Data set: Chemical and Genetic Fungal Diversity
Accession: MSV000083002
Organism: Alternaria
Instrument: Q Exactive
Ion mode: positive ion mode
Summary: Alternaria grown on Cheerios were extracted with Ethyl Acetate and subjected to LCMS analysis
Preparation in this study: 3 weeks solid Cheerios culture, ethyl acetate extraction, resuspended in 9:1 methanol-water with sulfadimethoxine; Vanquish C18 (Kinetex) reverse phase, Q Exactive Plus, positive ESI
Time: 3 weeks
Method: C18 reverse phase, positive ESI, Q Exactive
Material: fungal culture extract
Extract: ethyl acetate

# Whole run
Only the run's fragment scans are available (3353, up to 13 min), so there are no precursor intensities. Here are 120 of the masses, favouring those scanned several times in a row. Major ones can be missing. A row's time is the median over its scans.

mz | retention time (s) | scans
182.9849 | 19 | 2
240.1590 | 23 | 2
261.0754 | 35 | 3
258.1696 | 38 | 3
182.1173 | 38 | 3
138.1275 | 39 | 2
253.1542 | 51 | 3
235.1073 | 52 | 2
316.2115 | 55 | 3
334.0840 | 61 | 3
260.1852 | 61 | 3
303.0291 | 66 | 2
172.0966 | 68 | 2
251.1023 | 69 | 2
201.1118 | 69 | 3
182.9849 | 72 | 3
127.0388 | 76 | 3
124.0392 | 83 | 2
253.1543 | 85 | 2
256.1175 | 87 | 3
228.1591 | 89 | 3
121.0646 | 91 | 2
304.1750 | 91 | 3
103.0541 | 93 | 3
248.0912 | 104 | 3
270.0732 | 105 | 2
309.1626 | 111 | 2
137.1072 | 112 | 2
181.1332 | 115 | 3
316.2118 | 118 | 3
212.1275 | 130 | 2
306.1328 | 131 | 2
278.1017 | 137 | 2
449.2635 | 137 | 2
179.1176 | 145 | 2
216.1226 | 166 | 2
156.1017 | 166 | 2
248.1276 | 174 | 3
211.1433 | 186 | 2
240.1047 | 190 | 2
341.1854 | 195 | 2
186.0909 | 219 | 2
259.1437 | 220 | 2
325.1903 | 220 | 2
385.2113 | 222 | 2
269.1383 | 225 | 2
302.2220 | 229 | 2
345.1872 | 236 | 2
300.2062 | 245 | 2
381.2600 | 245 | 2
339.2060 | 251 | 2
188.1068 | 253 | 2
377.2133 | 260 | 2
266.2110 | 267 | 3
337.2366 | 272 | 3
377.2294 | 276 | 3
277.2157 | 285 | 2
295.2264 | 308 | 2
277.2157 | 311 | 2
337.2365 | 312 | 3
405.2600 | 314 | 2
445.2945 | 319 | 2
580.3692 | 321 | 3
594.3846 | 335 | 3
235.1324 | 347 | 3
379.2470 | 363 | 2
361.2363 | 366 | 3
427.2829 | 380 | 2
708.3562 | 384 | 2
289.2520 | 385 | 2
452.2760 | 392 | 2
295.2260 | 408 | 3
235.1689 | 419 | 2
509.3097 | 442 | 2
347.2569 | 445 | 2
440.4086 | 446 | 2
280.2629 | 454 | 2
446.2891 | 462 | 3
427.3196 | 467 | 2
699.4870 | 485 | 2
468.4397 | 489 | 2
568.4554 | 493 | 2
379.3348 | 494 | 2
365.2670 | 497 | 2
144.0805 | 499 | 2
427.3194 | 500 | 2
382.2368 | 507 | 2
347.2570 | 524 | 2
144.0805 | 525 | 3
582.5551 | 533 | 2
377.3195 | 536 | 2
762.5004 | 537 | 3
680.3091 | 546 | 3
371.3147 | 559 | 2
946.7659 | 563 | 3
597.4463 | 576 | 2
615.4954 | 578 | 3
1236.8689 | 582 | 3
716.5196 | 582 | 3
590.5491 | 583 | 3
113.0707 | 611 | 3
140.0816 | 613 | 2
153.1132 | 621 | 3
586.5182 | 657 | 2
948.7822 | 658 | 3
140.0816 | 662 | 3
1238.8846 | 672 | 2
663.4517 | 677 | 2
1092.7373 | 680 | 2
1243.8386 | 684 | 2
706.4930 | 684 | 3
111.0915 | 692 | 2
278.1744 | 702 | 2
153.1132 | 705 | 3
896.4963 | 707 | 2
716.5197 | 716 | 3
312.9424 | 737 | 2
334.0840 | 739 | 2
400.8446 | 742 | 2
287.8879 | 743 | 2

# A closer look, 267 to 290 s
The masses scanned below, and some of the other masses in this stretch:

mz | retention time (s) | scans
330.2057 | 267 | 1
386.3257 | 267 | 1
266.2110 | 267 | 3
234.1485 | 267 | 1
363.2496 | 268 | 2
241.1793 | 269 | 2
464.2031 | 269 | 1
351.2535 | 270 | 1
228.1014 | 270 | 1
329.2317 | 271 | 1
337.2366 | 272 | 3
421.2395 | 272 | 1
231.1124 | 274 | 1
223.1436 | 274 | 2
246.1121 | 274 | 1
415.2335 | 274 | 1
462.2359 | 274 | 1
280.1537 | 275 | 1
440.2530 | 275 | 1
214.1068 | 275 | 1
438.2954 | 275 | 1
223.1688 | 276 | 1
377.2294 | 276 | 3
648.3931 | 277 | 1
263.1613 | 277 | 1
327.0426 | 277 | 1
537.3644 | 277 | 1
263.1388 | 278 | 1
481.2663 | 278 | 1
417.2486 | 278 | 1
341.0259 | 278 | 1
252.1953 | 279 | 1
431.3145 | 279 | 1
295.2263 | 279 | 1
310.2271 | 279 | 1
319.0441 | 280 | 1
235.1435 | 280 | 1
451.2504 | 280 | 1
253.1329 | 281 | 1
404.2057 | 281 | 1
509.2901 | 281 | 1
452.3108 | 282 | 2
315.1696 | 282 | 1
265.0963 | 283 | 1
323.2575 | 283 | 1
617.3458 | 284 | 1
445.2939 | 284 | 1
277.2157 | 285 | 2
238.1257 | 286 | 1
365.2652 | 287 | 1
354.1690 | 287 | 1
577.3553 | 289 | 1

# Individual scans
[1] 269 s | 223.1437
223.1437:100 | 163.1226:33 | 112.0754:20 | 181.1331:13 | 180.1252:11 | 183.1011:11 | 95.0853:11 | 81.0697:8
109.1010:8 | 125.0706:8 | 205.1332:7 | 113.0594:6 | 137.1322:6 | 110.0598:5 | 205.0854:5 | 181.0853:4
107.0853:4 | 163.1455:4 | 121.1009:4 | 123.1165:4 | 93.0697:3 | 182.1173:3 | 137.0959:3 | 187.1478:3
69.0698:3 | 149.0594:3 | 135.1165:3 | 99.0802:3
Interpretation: Best ion formula, uncertain: C12H19N2O2+. (p = 0.86).
Fragment ions: m/z 69.0698 C5H9+; m/z 81.0697 C6H9+; m/z 93.0697 C7H9+; m/z 95.0853 C7H11+; m/z 99.0802 C6H11O+; m/z 107.0853 C8H11+; m/z 109.1010 C8H13+; m/z 110.0598 C6H8NO+; m/z 112.0754 C6H10NO+; m/z 113.0594 C6H9O2+; m/z 121.1009 C9H13+; m/z 123.1165 C9H15+; m/z 125.0706 C6H9N2O+ (C6H10O lost); m/z 135.1165 C10H15+ (C2H4N2O2 lost); m/z 137.0959 C9H13O+ (C3H6N2O lost); m/z 137.1322 C10H17+ (C2H2N2O2 lost); m/z 149.0594 C9H9O2+ (C3H10N2 lost); m/z 163.1226 C10H15N2+ (C2H4O2 lost); m/z 180.1252 C10H16N2O+•; m/z 181.1331 C10H17N2O+ (C2H2O lost); m/z 182.1173 C10H16NO2+ (C2H3N lost); m/z 205.1332 C12H17N2O+ (H2O lost); m/z 223.1437 precursor

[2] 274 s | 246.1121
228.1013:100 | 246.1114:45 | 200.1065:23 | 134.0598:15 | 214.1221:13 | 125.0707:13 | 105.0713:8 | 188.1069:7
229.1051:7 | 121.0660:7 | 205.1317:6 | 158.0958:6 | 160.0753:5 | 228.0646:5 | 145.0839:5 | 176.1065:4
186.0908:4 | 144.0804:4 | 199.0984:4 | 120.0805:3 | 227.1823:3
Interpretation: Composition C14H16NO3+; not identified further. (p = 1.00).
Fragment ions: m/z 134.0598 C8H8NO+; m/z 158.0958 C11H12N+ (C3H4O3 lost); m/z 160.0753 C10H10NO+ (C4H6O2 lost); m/z 176.1065 C11H14NO+ (C3H2O2 lost); m/z 186.0908 C12H12NO+ (C2H4O2 lost); m/z 188.1069 C12H14NO+ (C2H2O2 lost); m/z 200.1065 C13H14NO+ (CH2O2 lost); m/z 228.1013 C14H14NO2+ (H2O lost); m/z 246.1114 precursor

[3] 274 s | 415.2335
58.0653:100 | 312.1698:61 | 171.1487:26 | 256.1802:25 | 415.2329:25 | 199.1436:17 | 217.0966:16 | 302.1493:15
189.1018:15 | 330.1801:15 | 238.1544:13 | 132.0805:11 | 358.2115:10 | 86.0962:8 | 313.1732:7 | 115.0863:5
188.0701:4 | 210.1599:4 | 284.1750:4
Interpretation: C22H30N4O4, seen as [M+H]+. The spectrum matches Tentoxin, CC(C)CC1NC(=O)C(C)N(C)C(=O)CNC(=O)C(=Cc2ccccc2)N(C)C1=O (MSI level 2). Regioisomers cannot be ruled out by MS2.
Fragment ions: m/z 58.0653 C3H8N+; m/z 86.0962 C5H12N+; m/z 115.0863 C5H11N2O+; m/z 132.0805 C9H10N+; m/z 171.1487 C9H19N2O+; m/z 188.0701 C11H10NO2+; m/z 189.1018 C11H13N2O+; m/z 199.1436 C10H19N2O2+; m/z 210.1599 C11H20N3O+; m/z 217.0966 C12H13N2O2+; m/z 238.1544 C12H20N3O2+; m/z 256.1802 C16H22N3+; m/z 284.1750 C17H22N3O+; m/z 302.1493 C16H20N3O3+; m/z 312.1698 C18H22N3O2+; m/z 330.1801 C18H24N3O3+ (C4H7NO lost); m/z 358.2115 C20H28N3O3+ (C2H3NO lost); m/z 415.2329 precursor

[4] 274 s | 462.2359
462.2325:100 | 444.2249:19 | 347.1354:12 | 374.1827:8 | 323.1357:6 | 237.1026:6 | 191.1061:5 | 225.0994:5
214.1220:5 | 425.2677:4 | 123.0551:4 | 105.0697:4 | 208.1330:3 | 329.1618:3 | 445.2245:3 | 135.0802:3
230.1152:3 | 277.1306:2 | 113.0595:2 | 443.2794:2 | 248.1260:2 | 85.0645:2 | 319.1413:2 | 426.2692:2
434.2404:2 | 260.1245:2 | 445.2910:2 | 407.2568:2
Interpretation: Mass differences fit H2O to 444.2249, CO to 434.2404. Small ions: 135.0802 C9H11O+, 123.0551 C6H7N2O+, 113.0595 C6H9O2+, 105.0697 C8H9+, 85.0645 C5H9O+.

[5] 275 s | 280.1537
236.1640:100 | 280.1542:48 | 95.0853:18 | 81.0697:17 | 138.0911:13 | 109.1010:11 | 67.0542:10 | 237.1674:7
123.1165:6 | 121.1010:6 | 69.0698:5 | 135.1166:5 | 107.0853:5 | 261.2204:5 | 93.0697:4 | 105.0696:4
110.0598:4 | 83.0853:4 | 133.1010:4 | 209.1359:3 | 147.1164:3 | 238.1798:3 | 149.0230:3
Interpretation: Composition C15H22NO4+; not identified further. (p = 0.98).
Fragment ions: m/z 67.0542 C5H7+; m/z 69.0698 C5H9+; m/z 81.0697 C6H9+; m/z 93.0697 C7H9+; m/z 95.0853 C7H11+; m/z 105.0696 C8H9+; m/z 107.0853 C8H11+; m/z 109.1010 C8H13+; m/z 110.0598 C6H8NO+; m/z 121.1010 C9H13+; m/z 123.1165 C9H15+; m/z 135.1166 C10H15+; m/z 138.0911 C8H12NO+; m/z 236.1640 C14H22NO2+ (CO2 lost); m/z 280.1542 precursor

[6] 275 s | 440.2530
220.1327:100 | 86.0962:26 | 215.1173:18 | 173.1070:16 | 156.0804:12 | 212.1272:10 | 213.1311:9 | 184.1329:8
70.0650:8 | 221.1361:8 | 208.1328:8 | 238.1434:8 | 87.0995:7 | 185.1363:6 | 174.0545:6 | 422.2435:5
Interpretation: Candidate ion formulas, none certain: C25H34N3O4+, score 0.87. The first would be C25H33N3O4 as [M+H]+. If C25H34N3O4+: peaks explained: 422.2435 C25H32N3O3+, 238.1434 C13H20NO3+, 220.1327 C13H18NO2+, 215.1173 C13H15N2O+, 212.1272 C11H18NO3+, 208.1328 C12H18NO2+, 184.1329 C10H18NO2+, 174.0545 C10H8NO2+, 173.1070 C11H13N2+, 156.0804 C11H10N+, 86.0962 C5H12N+, 70.0650 C4H8N+.

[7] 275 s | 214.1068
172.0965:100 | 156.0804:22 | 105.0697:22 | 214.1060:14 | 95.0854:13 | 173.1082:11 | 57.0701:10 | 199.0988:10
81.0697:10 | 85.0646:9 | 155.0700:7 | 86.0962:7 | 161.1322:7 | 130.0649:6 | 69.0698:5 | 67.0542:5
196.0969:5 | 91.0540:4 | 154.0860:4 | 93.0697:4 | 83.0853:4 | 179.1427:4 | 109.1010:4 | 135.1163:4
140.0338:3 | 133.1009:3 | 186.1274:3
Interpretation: C10H16NO4+; most likely C10H15NO4 as [M+H]+. No structure assigned. (p = 0.93).
Fragment ions: m/z 57.0701 C4H9+; m/z 67.0542 C5H7+; m/z 69.0698 C5H9+; m/z 81.0697 C6H9+; m/z 85.0646 C5H9O+; m/z 86.0962 C5H12N+; m/z 91.0540 C7H7+; m/z 95.0854 C7H11+; m/z 105.0697 C8H9+; m/z 130.0649 C9H8N+; m/z 155.0700 C8H11O3+ (C2H5NO lost); m/z 172.0965 C8H14NO3+ (C2H2O lost); m/z 196.0969 C10H14NO3+ (H2O lost); m/z 214.1060 precursor

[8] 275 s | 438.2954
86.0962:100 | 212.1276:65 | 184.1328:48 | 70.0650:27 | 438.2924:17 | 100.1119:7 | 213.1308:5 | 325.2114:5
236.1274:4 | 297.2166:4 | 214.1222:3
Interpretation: C23H40N3O5+; most likely C23H39N3O5 as [M+H]+. No structure assigned. (p = 0.82).
Fragment ions: m/z 70.0650 C4H8N+; m/z 86.0962 C5H12N+; m/z 100.1119 C6H14N+; m/z 184.1328 C10H18NO2+; m/z 212.1276 C11H18NO3+; m/z 236.1274 C13H18NO3+; m/z 325.2114 C17H29N2O4+; m/z 438.2924 precursor

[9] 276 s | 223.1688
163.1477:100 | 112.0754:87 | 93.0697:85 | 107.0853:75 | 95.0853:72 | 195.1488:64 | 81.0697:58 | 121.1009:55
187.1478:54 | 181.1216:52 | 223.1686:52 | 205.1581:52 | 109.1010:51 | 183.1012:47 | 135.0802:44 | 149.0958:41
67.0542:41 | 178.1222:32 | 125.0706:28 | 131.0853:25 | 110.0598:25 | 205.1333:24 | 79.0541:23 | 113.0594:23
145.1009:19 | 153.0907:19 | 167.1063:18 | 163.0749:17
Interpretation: Composition C14H23O2+; not identified further. (p = 1.00).
Fragment ions: m/z 67.0542 C5H7+; m/z 79.0541 C6H7+; m/z 81.0697 C6H9+; m/z 93.0697 C7H9+; m/z 95.0853 C7H11+; m/z 107.0853 C8H11+; m/z 109.1010 C8H13+; m/z 113.0594 C6H9O2+; m/z 121.1009 C9H13+; m/z 135.0802 C9H11O+ (C5H12O lost); m/z 145.1009 C11H13+; m/z 149.0958 C10H13O+ (C4H10O lost); m/z 153.0907 C9H13O2+ (C5H10 lost); m/z 163.1477 C12H19+ (C2H4O2 lost); m/z 167.1063 C10H15O2+ (C4H8 lost); m/z 181.1216 C11H17O2+ (C3H6 lost); m/z 187.1478 C14H19+ (2 H2O lost); m/z 205.1581 C14H21O+ (H2O lost); m/z 223.1686 precursor

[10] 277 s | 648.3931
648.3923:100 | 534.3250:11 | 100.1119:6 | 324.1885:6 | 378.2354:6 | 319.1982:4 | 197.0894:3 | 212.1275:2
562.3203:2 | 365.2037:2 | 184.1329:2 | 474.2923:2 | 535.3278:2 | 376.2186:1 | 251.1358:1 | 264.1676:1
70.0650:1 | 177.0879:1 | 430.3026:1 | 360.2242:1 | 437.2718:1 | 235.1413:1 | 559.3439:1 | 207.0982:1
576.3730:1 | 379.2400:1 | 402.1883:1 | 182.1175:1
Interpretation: C31H55N5NaO8+; most likely C31H55N5O8 as [M+Na]+. No structure assigned. (p = 0.98).
Fragment ions: m/z 70.0650 C4H8N+; m/z 100.1119 C6H14N+; m/z 177.0879 C9H14NaO2+; m/z 182.1175 C10H16NO2+; m/z 184.1329 C10H18NO2+; m/z 197.0894 C7H14N2NaO3+; m/z 207.0982 C10H16NaO3+; m/z 212.1275 C11H18NO3+; m/z 235.1413 C11H20N2NaO2+; m/z 251.1358 C11H20N2NaO3+; m/z 264.1676 C12H23N3NaO2+; m/z 319.1982 C16H28N2NaO3+; m/z 324.1885 C14H27N3NaO4+; m/z 365.2037 C17H30N2NaO5+; m/z 378.2354 C18H33N3NaO4+; m/z 402.1883 C20H29NNaO6+; m/z 437.2718 C20H38N4NaO5+; m/z 534.3250 C25H45N5NaO6+; m/z 559.3439 C28H48N4NaO6+ (C3H7NO2 lost); m/z 562.3203 C26H45N5NaO7+ (C5H10O lost); m/z 648.3923 precursor

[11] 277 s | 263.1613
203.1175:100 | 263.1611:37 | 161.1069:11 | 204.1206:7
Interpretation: No confident match or formula.

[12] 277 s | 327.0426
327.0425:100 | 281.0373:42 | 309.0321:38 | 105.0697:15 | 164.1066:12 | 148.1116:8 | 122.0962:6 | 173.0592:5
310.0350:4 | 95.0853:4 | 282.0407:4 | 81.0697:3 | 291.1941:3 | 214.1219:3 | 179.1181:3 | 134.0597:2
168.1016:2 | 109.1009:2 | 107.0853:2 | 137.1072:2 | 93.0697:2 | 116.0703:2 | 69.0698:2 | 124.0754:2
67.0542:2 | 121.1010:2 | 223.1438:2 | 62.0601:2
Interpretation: Mass differences fit H2O to 309.0321, CH2O2 to 281.0373. Small ions: 122.0962 C8H12N+, 109.1009 C8H13+, 107.0853 C8H11+, 105.0697 C8H9+, 95.0853 C7H11+, 81.0697 C6H9+.

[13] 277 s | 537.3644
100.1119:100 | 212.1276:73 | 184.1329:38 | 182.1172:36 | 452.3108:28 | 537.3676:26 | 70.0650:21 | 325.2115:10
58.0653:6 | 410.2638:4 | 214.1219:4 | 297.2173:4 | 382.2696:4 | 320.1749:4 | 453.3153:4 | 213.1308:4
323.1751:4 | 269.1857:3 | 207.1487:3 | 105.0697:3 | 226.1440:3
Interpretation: C28H49N4O6+; most likely C28H48N4O6 as [M+H]+. No structure assigned. (p = 0.92).
Fragment ions: m/z 58.0653 C3H8N+; m/z 70.0650 C4H8N+; m/z 100.1119 C6H14N+; m/z 182.1172 C10H16NO2+; m/z 184.1329 C10H18NO2+; m/z 212.1276 C11H18NO3+; m/z 214.1219 C14H16NO+; m/z 297.2173 C16H29N2O3+; m/z 325.2115 C17H29N2O4+; m/z 382.2696 C20H36N3O4+; m/z 410.2638 C21H36N3O5+; m/z 452.3108 C24H42N3O5+ (C4H7NO lost); m/z 537.3676 precursor

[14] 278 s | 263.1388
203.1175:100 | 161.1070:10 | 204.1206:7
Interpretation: Mass differences fit C2H4O2 to 203.1175. Small ions: 161.1070 C10H13N2+. Candidate ion formulas, none certain: C14H19N2O3+, score 0.48.

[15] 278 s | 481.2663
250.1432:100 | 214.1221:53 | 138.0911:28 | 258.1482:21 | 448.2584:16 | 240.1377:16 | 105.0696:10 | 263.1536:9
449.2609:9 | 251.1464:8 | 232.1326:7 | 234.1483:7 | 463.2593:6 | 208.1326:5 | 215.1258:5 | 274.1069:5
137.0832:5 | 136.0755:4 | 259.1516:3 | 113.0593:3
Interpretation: Small ions: 138.0911 C8H12NO+, 105.0696 C8H9+.

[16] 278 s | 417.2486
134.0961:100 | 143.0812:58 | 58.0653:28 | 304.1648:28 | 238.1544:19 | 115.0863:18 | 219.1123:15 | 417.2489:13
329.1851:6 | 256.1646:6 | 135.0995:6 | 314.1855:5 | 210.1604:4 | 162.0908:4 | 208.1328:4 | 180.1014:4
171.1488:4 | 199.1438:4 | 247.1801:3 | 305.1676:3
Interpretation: C22H33N4O4+; most likely C22H32N4O4 as [M+H]+. No structure assigned. (p = 1.00). Likely class: Carboxylic acids and derivatives.
Structure candidates for C22H32N4O4 [M+H]+, most likely first: CC(C)CC1N=C(O)C(C)N(C)C(=O)CN=C(O)C(Cc2ccccc2)N(C)C1=O, p=0.14; CC(C)CC1NC(=O)C(Cc2ccccc2)N(C)C(=O)CNC(=O)C(C)N(C)C1=O (in silico), p=0.03; not listed, p=0.83
Fragment ions: m/z 58.0653 C3H8N+; m/z 115.0863 C5H11N2O+; m/z 134.0961 C9H12N+; m/z 143.0812 C6H11N2O2+; m/z 162.0908 C10H12NO+; m/z 210.1604 C11H20N3O+; m/z 219.1123 C12H15N2O2+; m/z 238.1544 C12H20N3O2+; m/z 256.1646 C12H22N3O3+; m/z 304.1648 C16H22N3O3+; m/z 314.1855 C18H24N3O2+; m/z 329.1851 C19H25N2O3+ (C3H8N2O lost); m/z 417.2489 precursor

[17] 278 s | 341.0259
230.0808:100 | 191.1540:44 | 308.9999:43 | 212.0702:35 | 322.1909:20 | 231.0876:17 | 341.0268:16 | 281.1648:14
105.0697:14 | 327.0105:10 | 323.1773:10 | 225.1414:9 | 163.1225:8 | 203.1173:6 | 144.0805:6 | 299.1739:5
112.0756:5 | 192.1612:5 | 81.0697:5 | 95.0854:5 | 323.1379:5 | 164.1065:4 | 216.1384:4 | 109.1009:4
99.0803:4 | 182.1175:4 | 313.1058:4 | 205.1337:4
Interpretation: C15H10NaO8+; most likely C15H10O8 as [M+Na]+. No structure assigned. Some main peaks are unassigned, so the spectrum may be mixed.

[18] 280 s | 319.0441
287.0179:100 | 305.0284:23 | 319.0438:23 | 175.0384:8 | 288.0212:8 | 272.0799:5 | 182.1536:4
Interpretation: Appears at about the same time as scan 17, and together they fit one molecule, C15H10O8, as [M+Na]+ there and [M+H]+ here. Tentatively Lateropyrone, COC(=O)c1oc(=O)c2c(O)c3c(=O)cc(C)oc3cc2c1O or a related isomer (C15H10O8, [M+H]+). (p = 0.65).
Structure candidates for C15H10O8 [M+H]+, most likely first: Lateropyrone, COC(=O)c1oc(=O)c2c(O)c3c(=O)cc(C)oc3cc2c1O, p=0.42; COC(=O)c1c(C)c2c(=O)cc(O)c3c(O)oc(O)c(c1=O)c32, p=0.15; not listed, p=0.43
Fragment ions: m/z 175.0384 C10H7O3+; m/z 305.0284 C14H9O8+ (CH2 lost); m/z 319.0438 precursor

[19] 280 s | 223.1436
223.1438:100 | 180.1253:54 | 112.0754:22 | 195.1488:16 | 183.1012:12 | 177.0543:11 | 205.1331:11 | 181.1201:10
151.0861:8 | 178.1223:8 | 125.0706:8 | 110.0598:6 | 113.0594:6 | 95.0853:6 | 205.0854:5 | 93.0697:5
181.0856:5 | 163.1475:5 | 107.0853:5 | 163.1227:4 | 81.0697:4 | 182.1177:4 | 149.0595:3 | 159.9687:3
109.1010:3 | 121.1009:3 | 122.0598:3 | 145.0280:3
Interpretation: Best ion formula, uncertain: C12H19N2O2+. (p = 0.90).
Fragment ions: m/z 81.0697 C6H9+; m/z 93.0697 C7H9+; m/z 95.0853 C7H11+; m/z 107.0853 C8H11+; m/z 109.1010 C8H13+; m/z 110.0598 C6H8NO+; m/z 112.0754 C6H10NO+; m/z 113.0594 C6H9O2+; m/z 121.1009 C9H13+; m/z 122.0598 C7H8NO+; m/z 125.0706 C6H9N2O+ (C6H10O lost); m/z 149.0595 C9H9O2+ (C3H10N2 lost); m/z 151.0861 C8H11N2O+ (C4H8O lost); m/z 163.1227 C10H15N2+ (C2H4O2 lost); m/z 178.1223 C11H16NO+ (CH3NO lost); m/z 180.1253 C10H16N2O+•; m/z 182.1177 C10H16NO2+ (C2H3N lost); m/z 195.1488 C11H19N2O+ (CO lost); m/z 205.1331 C12H17N2O+ (H2O lost); m/z 223.1438 precursor

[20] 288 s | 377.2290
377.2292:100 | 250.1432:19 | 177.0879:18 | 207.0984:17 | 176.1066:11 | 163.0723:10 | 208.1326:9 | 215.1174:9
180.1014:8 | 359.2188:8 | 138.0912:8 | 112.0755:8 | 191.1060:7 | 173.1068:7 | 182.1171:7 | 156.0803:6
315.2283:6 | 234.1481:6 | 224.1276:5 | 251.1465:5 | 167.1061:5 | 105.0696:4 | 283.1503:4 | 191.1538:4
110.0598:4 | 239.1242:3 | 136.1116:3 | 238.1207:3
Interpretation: Mass differences fit H2O to 359.2188. Candidate ion formulas, none certain: C18H29N6O3+, score 0.78. The first would be C18H28N6O3 as [M+H]+. If C18H29N6O3+: fragments: 359.2188 C18H27N6O2+, 315.2283 C17H27N6+, 283.1503 C11H19N6O3+, 250.1432 C14H20NO3+, 239.1242 C9H15N6O2+, 234.1481 C14H20NO2+, 224.1276 C12H18NO3+, 215.1174 C13H15N2O+, 208.1326 C12H18NO2+, 207.0984 C8H11N6O+, 191.1538 C12H19N2+, 191.1060 C12H15O2+, 182.1171 C10H16NO2+, 180.1014 C10H14NO2+, 177.0879 C7H9N6+, 176.1066 C11H14NO+, 173.1068 C11H13N2+, 167.1061 C10H15O2+, 163.0723 C6H7N6+, 156.0803 C11H10N+, 138.0912 C8H12NO+, 136.1116 C9H14N+, 112.0755 C6H10NO+, 110.0598 C6H8NO+, 105.0696 C8H9+.

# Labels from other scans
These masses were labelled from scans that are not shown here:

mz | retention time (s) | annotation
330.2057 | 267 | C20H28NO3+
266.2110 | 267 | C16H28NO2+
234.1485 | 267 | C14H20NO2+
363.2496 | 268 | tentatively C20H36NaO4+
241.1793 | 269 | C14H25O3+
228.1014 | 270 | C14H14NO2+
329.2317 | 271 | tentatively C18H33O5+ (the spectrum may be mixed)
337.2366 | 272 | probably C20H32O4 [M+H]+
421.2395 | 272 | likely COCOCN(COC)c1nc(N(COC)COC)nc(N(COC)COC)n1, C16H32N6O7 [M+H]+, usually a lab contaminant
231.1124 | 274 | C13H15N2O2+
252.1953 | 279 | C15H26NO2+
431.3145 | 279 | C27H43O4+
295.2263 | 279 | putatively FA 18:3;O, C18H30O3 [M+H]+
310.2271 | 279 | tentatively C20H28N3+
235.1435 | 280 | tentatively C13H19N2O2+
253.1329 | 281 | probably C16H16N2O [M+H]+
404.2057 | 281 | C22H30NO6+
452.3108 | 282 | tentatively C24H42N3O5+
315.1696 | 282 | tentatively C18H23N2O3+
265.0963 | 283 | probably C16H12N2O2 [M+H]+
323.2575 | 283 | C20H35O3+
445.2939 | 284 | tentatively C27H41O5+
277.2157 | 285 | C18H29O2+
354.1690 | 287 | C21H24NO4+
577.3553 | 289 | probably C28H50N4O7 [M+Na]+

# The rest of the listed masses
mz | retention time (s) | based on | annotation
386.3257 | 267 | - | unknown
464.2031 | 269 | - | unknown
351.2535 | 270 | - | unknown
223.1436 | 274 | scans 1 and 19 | tentatively C12H19N2O2+
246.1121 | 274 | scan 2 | C14H16NO3+
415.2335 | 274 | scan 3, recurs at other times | putatively Tentoxin or an isomer, C22H30N4O4 [M+H]+ (perhaps background, or a peak's tail)
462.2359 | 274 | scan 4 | unknown
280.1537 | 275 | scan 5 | C15H22NO4+
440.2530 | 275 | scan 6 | unknown
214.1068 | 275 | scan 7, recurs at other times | probably C10H15NO4 [M+H]+ (perhaps background, or a peak's tail)
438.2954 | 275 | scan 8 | probably C23H39N3O5 [M+H]+
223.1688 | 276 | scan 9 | C14H23O2+
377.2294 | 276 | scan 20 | unknown
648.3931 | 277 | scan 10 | probably C31H55N5O8 [M+Na]+
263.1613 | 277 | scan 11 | unknown
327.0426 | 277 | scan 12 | unknown
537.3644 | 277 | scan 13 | probably C28H48N4O6 [M+H]+
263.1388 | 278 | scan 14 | unknown
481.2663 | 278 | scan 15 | unknown
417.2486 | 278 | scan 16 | probably C22H32N4O4 [M+H]+
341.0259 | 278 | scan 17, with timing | probably [M+Na]+ of the molecule that gives 319.0441 (tentatively Lateropyrone or an isomer)
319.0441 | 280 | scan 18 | tentatively Lateropyrone or an isomer, C15H10O8 [M+H]+
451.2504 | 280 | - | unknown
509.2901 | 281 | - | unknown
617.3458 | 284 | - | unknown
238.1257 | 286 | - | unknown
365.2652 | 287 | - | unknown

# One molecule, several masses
- At 280 s, 2 masses probably come from one molecule, tentatively Lateropyrone or an isomer (C15H10O8): 319.0441 [M+H]+ and 341.0259 [M+Na]+.